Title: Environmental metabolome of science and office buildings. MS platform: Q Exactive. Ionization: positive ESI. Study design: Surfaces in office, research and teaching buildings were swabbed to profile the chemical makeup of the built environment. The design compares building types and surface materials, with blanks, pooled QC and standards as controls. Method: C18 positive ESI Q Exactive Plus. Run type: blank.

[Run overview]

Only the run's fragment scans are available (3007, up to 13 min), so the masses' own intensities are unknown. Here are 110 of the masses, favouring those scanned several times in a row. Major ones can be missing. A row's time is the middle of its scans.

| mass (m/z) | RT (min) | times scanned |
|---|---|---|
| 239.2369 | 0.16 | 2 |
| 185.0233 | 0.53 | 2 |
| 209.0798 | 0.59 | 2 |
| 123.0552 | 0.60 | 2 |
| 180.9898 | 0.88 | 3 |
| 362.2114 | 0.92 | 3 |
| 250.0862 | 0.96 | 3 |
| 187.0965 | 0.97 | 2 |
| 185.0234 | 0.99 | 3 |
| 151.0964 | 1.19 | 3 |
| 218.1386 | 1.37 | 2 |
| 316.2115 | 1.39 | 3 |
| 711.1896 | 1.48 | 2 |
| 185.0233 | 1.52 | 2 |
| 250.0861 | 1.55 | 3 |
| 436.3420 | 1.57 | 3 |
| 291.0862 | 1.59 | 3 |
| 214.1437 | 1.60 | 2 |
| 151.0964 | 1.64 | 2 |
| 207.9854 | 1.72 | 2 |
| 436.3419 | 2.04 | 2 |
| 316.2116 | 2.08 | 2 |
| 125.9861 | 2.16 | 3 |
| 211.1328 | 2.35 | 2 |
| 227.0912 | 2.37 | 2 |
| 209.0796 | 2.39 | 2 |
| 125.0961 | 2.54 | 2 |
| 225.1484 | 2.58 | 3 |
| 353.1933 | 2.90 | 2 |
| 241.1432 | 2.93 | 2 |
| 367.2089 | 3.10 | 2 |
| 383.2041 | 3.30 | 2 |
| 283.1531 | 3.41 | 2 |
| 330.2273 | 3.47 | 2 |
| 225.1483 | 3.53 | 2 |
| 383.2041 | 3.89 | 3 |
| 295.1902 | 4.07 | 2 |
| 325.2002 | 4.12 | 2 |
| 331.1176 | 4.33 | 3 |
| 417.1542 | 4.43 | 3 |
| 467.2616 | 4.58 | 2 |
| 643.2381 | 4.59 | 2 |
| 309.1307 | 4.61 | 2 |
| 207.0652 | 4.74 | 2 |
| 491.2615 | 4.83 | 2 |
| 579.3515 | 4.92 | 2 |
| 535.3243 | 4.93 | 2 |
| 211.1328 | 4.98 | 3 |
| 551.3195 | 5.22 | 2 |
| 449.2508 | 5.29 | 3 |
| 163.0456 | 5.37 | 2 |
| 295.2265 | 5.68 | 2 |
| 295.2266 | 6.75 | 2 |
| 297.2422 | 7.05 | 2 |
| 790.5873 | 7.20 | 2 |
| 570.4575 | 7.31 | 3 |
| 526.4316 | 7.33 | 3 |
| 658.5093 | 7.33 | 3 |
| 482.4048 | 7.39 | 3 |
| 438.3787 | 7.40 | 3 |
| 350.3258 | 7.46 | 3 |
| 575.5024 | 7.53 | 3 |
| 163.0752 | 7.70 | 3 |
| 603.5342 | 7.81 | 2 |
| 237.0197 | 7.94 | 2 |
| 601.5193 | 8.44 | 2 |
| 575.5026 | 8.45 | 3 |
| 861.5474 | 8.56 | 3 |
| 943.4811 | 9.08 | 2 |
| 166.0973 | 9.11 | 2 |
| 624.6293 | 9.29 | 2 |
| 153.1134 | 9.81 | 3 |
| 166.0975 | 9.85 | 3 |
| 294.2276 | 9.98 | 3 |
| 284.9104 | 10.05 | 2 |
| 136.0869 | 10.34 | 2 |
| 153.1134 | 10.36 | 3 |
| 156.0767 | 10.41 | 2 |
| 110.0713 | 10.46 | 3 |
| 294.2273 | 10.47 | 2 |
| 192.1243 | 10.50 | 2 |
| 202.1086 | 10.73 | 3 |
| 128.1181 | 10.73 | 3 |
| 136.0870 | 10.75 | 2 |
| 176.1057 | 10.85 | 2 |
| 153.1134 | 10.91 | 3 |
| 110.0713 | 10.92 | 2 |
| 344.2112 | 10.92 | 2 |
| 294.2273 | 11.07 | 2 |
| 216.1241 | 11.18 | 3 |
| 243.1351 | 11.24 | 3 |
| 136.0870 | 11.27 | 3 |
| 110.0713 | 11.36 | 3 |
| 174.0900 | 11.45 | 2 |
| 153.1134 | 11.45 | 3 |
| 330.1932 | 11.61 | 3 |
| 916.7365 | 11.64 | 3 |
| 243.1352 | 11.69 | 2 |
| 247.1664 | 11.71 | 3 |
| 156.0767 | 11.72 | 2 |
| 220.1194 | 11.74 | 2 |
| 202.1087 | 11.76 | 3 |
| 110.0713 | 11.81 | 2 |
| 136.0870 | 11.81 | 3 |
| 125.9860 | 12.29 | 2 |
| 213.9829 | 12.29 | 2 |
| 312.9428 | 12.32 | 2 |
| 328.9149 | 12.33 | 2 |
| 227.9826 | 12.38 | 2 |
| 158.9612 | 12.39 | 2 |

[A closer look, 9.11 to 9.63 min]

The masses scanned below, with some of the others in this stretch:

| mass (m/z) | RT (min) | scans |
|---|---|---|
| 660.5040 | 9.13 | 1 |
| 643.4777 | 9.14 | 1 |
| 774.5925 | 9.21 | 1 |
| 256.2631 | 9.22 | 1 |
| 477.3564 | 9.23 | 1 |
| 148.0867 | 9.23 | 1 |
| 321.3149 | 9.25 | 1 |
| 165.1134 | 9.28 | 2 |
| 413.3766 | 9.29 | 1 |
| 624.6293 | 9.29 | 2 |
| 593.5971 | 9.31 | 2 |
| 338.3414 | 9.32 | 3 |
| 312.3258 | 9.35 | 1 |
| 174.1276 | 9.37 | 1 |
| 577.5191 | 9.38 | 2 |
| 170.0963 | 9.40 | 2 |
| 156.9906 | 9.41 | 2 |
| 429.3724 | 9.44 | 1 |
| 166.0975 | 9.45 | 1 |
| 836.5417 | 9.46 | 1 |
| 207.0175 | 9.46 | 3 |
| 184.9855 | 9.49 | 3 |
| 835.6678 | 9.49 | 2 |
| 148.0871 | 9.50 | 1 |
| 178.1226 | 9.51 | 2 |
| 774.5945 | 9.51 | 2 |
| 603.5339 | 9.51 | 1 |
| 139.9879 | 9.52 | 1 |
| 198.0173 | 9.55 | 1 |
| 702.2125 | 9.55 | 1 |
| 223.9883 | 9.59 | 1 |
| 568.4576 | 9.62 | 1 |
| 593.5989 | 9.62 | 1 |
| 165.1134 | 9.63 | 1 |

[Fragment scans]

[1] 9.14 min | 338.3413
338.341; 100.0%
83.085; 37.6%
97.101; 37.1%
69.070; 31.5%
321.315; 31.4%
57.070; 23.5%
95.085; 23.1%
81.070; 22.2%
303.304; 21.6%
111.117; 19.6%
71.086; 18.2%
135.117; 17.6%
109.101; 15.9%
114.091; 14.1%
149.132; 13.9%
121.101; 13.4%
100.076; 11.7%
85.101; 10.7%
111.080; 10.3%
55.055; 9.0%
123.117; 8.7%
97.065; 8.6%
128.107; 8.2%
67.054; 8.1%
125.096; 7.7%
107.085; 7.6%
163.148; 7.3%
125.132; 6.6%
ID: Likely formula C22H43NO ([M+H]+, ion C22H44NO+).
Peaks:
  55.055 C4H7+
  57.070 C4H9+
  67.054 C5H7+
  69.070 C5H9+
  71.086 C5H11+
  81.070 C6H9+
  83.085 C6H11+
  85.101 C6H13+
  95.085 C7H11+
  97.065 C6H9O+
  97.101 C7H13+
  100.076 C5H10NO+
  107.085 C8H11+
  109.101 C8H13+
  111.080 C7H11O+
  111.117 C8H15+
  114.091 C6H12NO+
  123.117 C9H15+
  125.096 C8H13O+
  125.132 C9H17+
  128.107 C7H14NO+
  135.117 C10H15+
  149.132 C11H17+
  163.148 C12H19+
  303.304 C22H39+ loss of H2O + NH3
  321.315 C22H41O+ loss of NH3
  338.341 precursor

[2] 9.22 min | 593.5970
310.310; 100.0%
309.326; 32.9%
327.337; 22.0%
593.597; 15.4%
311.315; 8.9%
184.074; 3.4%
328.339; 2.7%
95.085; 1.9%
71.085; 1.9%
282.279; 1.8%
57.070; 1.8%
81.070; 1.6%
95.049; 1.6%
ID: [M+H]+ of C38H76N2O2; probably CCCCCCCCCCCCCCCCCC(=O)NCCNC(=O)CCCCCCCCCCCCCCCCC or a near isomer.
Peaks:
  309.326 C20H41N2+
  310.310 C20H40NO+
  327.337 C20H43N2O+
  593.597 precursor

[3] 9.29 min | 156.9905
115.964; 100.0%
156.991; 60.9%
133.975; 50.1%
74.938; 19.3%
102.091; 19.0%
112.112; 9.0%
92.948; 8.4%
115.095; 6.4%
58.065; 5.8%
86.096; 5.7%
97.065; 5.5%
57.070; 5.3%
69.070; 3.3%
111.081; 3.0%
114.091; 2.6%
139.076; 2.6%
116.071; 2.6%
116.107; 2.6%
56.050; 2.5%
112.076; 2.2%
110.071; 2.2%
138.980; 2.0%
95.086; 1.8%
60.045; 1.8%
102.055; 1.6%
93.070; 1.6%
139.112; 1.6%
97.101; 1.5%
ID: Reads as inorganic or metal-containing ion. A better scan would help confirm this.

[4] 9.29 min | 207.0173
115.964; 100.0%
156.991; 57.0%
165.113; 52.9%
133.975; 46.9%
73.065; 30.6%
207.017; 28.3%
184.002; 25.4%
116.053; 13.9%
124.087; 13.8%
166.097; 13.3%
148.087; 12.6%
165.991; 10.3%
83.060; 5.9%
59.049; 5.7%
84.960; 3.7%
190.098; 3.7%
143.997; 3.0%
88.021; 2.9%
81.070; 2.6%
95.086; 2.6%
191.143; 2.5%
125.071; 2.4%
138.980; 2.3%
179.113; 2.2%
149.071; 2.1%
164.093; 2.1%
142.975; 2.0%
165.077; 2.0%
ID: Low-mass fragments fit 83.060 C4H7N2+, 59.049 C3H7O+.

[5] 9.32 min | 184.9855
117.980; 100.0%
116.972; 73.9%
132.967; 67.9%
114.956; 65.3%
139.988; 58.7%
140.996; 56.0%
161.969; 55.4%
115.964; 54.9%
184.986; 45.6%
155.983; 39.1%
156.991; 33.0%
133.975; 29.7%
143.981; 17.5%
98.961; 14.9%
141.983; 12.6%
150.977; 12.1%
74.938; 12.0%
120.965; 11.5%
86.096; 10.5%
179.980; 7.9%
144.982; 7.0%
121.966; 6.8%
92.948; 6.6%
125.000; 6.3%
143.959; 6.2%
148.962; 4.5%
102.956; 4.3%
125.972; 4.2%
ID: Reads as inorganic or metal-containing ion.

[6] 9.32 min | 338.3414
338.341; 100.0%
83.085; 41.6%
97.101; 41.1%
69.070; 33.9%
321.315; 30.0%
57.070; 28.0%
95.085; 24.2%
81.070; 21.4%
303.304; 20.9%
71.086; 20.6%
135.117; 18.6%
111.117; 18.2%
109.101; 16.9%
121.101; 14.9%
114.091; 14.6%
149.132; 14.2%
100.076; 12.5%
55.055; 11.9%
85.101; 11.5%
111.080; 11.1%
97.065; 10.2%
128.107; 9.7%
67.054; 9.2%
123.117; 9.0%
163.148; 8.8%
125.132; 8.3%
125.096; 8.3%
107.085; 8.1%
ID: Likely formula C22H43NO ([M+H]+, ion C22H44NO+).
Peaks:
  55.055 C4H7+
  57.070 C4H9+
  67.054 C5H7+
  69.070 C5H9+
  71.086 C5H11+
  81.070 C6H9+
  83.085 C6H11+
  85.101 C6H13+
  95.085 C7H11+
  97.065 C6H9O+
  97.101 C7H13+
  100.076 C5H10NO+
  107.085 C8H11+
  109.101 C8H13+
  111.080 C7H11O+
  111.117 C8H15+
  114.091 C6H12NO+
  123.117 C9H15+
  125.096 C8H13O+
  125.132 C9H17+
  128.107 C7H14NO+
  135.117 C10H15+
  149.132 C11H17+
  163.148 C12H19+
  303.304 C22H39+ loss of H2O + NH3
  321.315 C22H41O+ loss of NH3
  338.341 precursor

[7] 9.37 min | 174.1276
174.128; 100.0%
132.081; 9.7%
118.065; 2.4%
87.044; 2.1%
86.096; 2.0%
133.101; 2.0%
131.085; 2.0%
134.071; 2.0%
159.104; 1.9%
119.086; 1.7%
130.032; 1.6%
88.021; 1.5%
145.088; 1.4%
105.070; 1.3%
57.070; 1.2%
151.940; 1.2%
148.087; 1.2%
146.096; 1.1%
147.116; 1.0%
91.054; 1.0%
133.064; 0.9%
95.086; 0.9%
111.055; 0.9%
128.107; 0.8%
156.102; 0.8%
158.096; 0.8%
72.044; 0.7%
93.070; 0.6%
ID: Likely formula C12H15N ([M+H]+, ion C12H16N+).
Peaks:
  57.070 C4H9+
  86.096 C5H12N+ loss of C7H4
  91.054 C7H7+ loss of C5H9N
  93.070 C7H9+ loss of C5H7N
  95.086 C7H11+ loss of C5H5N
  105.070 C8H9+ loss of C4H7N
  118.065 C8H8N+ loss of C4H8
  119.086 C9H11+ loss of C3H5N
  131.085 C10H11+ loss of C2H5N
  132.081 C9H10N+ loss of C3H6
  133.101 C10H13+ loss of C2H3N
  145.088 C10H11N+•
  146.096 C10H12N+ loss of C2H4
  147.116 C11H15+ loss of HCN
  158.096 C11H12N+ loss of CH4
  159.104 C11H13N+•
  174.128 precursor
Candidates for C12H15N [M+H]+, with the chance of each:
  0.26 2,2,4-Trimethyl-1,2-dihydroquinoline, CC1=CC(C)(C)Nc2ccccc21
  0.07 C=C(C)C1CC=C(C)C(=CC#N)C1
  0.67 not listed

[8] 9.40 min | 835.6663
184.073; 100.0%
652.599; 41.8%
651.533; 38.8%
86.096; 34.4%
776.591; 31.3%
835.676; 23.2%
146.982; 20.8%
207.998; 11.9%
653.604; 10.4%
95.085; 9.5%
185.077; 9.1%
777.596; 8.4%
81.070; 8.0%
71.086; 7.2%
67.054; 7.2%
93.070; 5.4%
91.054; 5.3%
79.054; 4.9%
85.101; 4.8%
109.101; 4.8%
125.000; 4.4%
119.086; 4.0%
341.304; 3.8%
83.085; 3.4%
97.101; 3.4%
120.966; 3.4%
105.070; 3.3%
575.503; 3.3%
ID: The ion is C47H93N2NaO6P+.
Peaks:
  67.054 C5H7+
  71.086 C5H11+
  79.054 C6H7+
  81.070 C6H9+
  85.101 C6H13+
  86.096 C5H12N+
  91.054 C7H7+
  93.070 C7H9+
  95.085 C7H11+
  109.101 C8H13+
  119.086 C9H11+
  146.982 C2H5NaO4P+
  207.998 C3H8NNaO6P+
  652.599 C42H79NNaO2+
  776.591 C44H84NNaO6P+ loss of C3H9N

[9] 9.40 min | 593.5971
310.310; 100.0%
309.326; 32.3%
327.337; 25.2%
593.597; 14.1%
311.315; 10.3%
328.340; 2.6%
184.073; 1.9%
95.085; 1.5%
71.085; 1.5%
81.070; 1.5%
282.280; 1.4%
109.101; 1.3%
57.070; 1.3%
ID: [M+H]+ of C38H76N2O2; probably CCCCCCCCCCCCCCCCCC(=O)NCCNC(=O)CCCCCCCCCCCCCCCCC or a near isomer.
Peaks:
  309.326 C20H41N2+
  310.310 C20H40NO+
  327.337 C20H43N2O+
  593.597 precursor

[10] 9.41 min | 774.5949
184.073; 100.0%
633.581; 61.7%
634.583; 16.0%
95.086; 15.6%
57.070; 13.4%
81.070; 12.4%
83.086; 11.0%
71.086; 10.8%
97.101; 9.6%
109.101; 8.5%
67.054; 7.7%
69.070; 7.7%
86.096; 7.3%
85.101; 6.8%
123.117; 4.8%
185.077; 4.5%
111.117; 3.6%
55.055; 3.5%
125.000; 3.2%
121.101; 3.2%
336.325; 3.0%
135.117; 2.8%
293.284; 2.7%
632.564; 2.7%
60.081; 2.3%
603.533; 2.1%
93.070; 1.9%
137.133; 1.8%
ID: Low-mass fragments fit 109.101 C8H13+, 97.101 C7H13+, 95.086 C7H11+, 86.096 C5H12N+, 85.101 C6H13+, 83.086 C6H11+, 81.070 C6H9+, 71.086 C5H11+, 69.070 C5H9+, 67.054 C5H7+, 57.070 C4H9+.

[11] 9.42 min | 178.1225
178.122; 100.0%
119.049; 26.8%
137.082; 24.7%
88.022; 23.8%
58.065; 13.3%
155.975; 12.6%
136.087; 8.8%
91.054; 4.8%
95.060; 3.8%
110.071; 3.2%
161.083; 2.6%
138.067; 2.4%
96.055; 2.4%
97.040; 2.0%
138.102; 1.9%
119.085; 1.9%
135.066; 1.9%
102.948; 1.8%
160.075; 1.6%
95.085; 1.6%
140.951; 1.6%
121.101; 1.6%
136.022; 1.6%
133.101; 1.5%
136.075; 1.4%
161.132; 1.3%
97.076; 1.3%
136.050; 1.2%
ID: Likely formula C11H16NO ([M]+, ion C11H16NO+).

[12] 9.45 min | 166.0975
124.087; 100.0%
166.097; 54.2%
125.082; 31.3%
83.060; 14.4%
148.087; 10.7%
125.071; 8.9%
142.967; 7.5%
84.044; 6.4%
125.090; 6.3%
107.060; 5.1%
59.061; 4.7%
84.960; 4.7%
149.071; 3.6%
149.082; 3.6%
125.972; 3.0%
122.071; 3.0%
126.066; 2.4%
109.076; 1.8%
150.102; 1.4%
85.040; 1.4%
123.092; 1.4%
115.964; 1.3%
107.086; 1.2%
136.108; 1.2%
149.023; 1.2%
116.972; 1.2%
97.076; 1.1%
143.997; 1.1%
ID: Likely formula C8H11N3O ([M+H]+, ion C8H12N3O+).
Peaks:
  59.061 C2H7N2+
  83.060 C4H7N2+ loss of C4H5NO
  84.044 C4H6NO+ loss of C4H6N2
  107.060 C6H7N2+ loss of C2H5NO
  124.087 C6H10N3+ loss of C2H2O
  125.071 C6H9N2O+ loss of C2H3N
  148.087 C8H10N3+ loss of H2O
  166.097 precursor
Candidates for C8H11N3O [M+H]+, with the chance of each:
  0.09 N-(2,5-dimethylpyrimidin-4-yl)acetamide, CC(=O)Nc1nc(C)ncc1C (in silico)
  0.04 CC(=O)Nc1cnc(C)nc1C (in silico)
  0.04 CC(=O)Nc1nc(C)cnc1C (in silico)
  0.83 not listed

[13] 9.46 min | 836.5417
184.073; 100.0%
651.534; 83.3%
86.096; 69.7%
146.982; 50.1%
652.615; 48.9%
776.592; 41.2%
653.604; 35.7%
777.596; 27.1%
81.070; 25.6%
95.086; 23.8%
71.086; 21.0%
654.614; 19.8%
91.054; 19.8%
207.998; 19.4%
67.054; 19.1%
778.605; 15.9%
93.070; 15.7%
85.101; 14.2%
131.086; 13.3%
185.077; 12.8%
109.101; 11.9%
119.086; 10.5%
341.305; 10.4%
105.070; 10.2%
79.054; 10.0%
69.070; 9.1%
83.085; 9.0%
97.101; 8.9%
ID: Likely formula C46H78NO10P ([M+H]+, ion C46H79NO10P+).
Peaks:
  67.054 C5H7+
  69.070 C5H9+
  71.086 C5H11+
  79.054 C6H7+
  81.070 C6H9+
  83.085 C6H11+
  85.101 C6H13+
  86.096 C5H12N+
  91.054 C7H7+
  93.070 C7H9+
  95.086 C7H11+
  97.101 C7H13+
  105.070 C8H9+
  109.101 C8H13+
  119.086 C9H11+
  131.086 C10H11+
  184.073 C5H15NO4P+
  341.305 C21H41O3+

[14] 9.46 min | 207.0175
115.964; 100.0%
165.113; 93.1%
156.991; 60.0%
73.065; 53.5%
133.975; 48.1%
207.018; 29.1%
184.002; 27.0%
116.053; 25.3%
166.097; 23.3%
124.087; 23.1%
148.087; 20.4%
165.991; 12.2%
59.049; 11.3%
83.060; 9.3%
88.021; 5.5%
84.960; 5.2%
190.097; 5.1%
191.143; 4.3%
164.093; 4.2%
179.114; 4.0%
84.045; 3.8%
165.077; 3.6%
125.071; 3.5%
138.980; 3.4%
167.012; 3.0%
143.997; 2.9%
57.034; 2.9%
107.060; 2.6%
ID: Low-mass fragments fit 83.060 C4H7N2+, 59.049 C3H7O+.

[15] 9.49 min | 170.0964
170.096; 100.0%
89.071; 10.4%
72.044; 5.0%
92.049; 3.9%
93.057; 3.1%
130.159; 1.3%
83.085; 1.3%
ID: The ion is C12H12N+. Possibly formed in the source.

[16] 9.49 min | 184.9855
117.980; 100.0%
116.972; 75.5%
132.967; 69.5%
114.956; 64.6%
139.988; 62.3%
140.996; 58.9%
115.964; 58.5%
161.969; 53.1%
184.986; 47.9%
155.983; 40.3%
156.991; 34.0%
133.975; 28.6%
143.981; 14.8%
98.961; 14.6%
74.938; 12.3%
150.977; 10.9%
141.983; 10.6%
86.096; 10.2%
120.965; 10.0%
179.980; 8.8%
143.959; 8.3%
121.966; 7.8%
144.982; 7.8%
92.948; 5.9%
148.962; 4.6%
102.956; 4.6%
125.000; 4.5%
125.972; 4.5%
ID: Reads as inorganic or metal-containing ion.

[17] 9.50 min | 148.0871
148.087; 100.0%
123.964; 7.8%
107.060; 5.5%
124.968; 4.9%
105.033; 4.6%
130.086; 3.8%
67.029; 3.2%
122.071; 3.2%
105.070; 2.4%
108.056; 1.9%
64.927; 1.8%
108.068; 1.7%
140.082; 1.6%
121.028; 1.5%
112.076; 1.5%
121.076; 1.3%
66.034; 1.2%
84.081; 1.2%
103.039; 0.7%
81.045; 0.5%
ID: Tentative composition C8H10N3+.

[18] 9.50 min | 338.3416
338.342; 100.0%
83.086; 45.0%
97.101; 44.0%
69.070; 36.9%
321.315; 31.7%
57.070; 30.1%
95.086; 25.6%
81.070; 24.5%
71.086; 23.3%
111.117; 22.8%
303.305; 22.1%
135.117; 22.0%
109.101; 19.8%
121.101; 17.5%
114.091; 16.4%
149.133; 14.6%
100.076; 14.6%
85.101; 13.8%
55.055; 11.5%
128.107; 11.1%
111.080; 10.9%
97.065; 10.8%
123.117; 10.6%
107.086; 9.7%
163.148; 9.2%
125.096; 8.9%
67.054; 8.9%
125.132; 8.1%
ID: Likely formula C22H43NO ([M+H]+, ion C22H44NO+).
Peaks:
  55.055 C4H7+
  57.070 C4H9+
  67.054 C5H7+
  69.070 C5H9+
  71.086 C5H11+
  81.070 C6H9+
  83.086 C6H11+
  85.101 C6H13+
  95.086 C7H11+
  97.065 C6H9O+
  97.101 C7H13+
  100.076 C5H10NO+
  107.086 C8H11+
  109.101 C8H13+
  111.080 C7H11O+
  111.117 C8H15+
  114.091 C6H12NO+
  123.117 C9H15+
  125.096 C8H13O+
  125.132 C9H17+
  128.107 C7H14NO+
  135.117 C10H15+
  149.133 C11H17+
  163.148 C12H19+
  303.305 C22H39+ loss of H2O + NH3
  321.315 C22H41O+ loss of NH3
  338.342 precursor

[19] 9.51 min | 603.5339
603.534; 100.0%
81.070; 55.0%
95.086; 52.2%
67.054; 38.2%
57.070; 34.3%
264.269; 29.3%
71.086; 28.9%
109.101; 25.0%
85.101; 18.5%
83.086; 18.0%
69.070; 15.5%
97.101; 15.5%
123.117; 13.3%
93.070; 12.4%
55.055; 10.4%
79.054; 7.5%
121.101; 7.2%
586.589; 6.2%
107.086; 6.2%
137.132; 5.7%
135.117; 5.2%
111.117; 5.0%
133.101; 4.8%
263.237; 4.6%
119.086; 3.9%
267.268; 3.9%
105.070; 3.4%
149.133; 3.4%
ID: Likely formula C39H72O5 ([M+H-H2O]+, ion C39H71O4+).
Peaks:
  55.055 C4H7+
  57.070 C4H9+
  67.054 C5H7+
  69.070 C5H9+
  71.086 C5H11+
  79.054 C6H7+
  81.070 C6H9+
  83.086 C6H11+
  85.101 C6H13+
  93.070 C7H9+
  95.086 C7H11+
  97.101 C7H13+
  105.070 C8H9+
  107.086 C8H11+
  109.101 C8H13+
  111.117 C8H15+
  119.086 C9H11+
  123.117 C9H15+
  133.101 C10H13+
  135.117 C10H15+
  137.132 C10H17+
  149.133 C11H17+
  263.237 C18H31O+
  267.268 C18H35O+
  603.534 precursor

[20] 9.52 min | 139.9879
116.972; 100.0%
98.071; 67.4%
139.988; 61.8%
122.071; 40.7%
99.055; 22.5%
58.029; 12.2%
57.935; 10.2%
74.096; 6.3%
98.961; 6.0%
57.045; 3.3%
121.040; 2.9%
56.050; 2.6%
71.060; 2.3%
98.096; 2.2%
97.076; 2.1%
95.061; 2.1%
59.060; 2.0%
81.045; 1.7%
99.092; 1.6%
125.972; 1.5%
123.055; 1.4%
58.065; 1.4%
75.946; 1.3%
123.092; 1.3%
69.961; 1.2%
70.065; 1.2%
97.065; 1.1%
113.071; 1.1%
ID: Not annotated.

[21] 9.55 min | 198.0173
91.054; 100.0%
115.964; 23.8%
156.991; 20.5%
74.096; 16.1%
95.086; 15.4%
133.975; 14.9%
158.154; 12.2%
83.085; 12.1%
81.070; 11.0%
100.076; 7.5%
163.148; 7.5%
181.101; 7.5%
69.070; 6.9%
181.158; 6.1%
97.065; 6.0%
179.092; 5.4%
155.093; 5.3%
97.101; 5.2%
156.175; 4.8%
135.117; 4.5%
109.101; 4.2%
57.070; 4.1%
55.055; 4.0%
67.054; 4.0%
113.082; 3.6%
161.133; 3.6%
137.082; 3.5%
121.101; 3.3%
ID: No annotation.

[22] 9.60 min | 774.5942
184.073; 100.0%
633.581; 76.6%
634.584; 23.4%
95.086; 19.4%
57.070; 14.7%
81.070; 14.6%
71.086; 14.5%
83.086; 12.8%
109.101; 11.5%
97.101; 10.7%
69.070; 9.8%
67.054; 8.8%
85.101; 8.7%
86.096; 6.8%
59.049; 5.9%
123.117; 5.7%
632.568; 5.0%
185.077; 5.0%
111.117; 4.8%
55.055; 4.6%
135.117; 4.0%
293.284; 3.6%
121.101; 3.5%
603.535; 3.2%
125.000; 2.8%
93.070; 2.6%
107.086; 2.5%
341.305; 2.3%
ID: Low-mass fragments fit 123.117 C9H15+, 109.101 C8H13+, 97.101 C7H13+, 95.086 C7H11+, 86.096 C5H12N+, 85.101 C6H13+, 83.086 C6H11+, 81.070 C6H9+, 71.086 C5H11+, 69.070 C5H9+, 67.054 C5H7+, 59.049 C3H7O+, 57.070 C4H9+.

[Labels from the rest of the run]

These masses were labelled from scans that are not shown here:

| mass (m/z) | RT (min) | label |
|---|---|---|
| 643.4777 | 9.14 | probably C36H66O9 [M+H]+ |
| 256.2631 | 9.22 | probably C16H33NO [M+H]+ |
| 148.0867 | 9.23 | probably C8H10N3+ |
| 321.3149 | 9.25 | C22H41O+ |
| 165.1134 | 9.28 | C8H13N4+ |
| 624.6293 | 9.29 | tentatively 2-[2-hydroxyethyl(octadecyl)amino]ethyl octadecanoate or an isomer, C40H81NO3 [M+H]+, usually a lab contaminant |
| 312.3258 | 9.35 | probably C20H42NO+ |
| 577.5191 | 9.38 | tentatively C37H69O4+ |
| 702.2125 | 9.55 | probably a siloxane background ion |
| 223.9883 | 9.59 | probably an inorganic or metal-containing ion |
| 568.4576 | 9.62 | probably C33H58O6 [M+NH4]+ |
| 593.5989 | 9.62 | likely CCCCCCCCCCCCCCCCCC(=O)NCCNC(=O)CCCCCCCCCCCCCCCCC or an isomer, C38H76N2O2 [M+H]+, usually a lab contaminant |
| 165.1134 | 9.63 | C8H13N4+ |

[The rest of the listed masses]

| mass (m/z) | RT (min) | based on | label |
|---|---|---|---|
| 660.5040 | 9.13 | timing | probably [M+NH4]+ of the molecule that gives 643.4777 (C36H66O9) |
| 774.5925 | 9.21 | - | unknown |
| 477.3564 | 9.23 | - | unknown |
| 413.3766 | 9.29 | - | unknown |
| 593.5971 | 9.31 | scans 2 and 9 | likely CCCCCCCCCCCCCCCCCC(=O)NCCNC(=O)CCCCCCCCCCCCCCCCC or an isomer, C38H76N2O2 [M+H]+, usually a lab contaminant |
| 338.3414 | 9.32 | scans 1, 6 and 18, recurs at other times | probably C22H43NO [M+H]+ (perhaps background, or a peak's tail) |
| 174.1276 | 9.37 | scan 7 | probably C12H15N [M+H]+ |
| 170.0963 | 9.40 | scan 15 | probably C12H12N+ |
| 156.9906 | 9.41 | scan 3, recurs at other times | probably an inorganic or metal-containing ion (perhaps background, or a peak's tail) |
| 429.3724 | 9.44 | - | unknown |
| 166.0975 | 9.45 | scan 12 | probably C8H11N3O [M+H]+ |
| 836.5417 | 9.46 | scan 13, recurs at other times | probably C46H78NO10P [M+H]+ (perhaps background, or a peak's tail) |
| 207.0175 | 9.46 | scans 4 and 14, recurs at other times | unknown (perhaps background, or a peak's tail) |
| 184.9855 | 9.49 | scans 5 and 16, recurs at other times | probably an inorganic or metal-containing ion (perhaps background, or a peak's tail) |
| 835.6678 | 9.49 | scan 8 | C47H93N2NaO6P+ |
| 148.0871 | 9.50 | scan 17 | tentatively C8H10N3+ |
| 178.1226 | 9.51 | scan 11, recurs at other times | probably C11H16NO [M]+ (perhaps background, or a peak's tail) |
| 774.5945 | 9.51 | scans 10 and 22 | unknown |
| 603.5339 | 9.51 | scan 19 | probably C39H72O5 [M+H-H2O]+ |
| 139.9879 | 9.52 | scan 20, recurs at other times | unknown (perhaps background, or a peak's tail) |
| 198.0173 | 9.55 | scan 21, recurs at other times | unknown (perhaps background, or a peak's tail) |

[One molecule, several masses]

- At 9.14 min, 2 masses probably come from one molecule, C36H66O9: 643.4777 [M+H]+ and 660.5040 [M+NH4]+.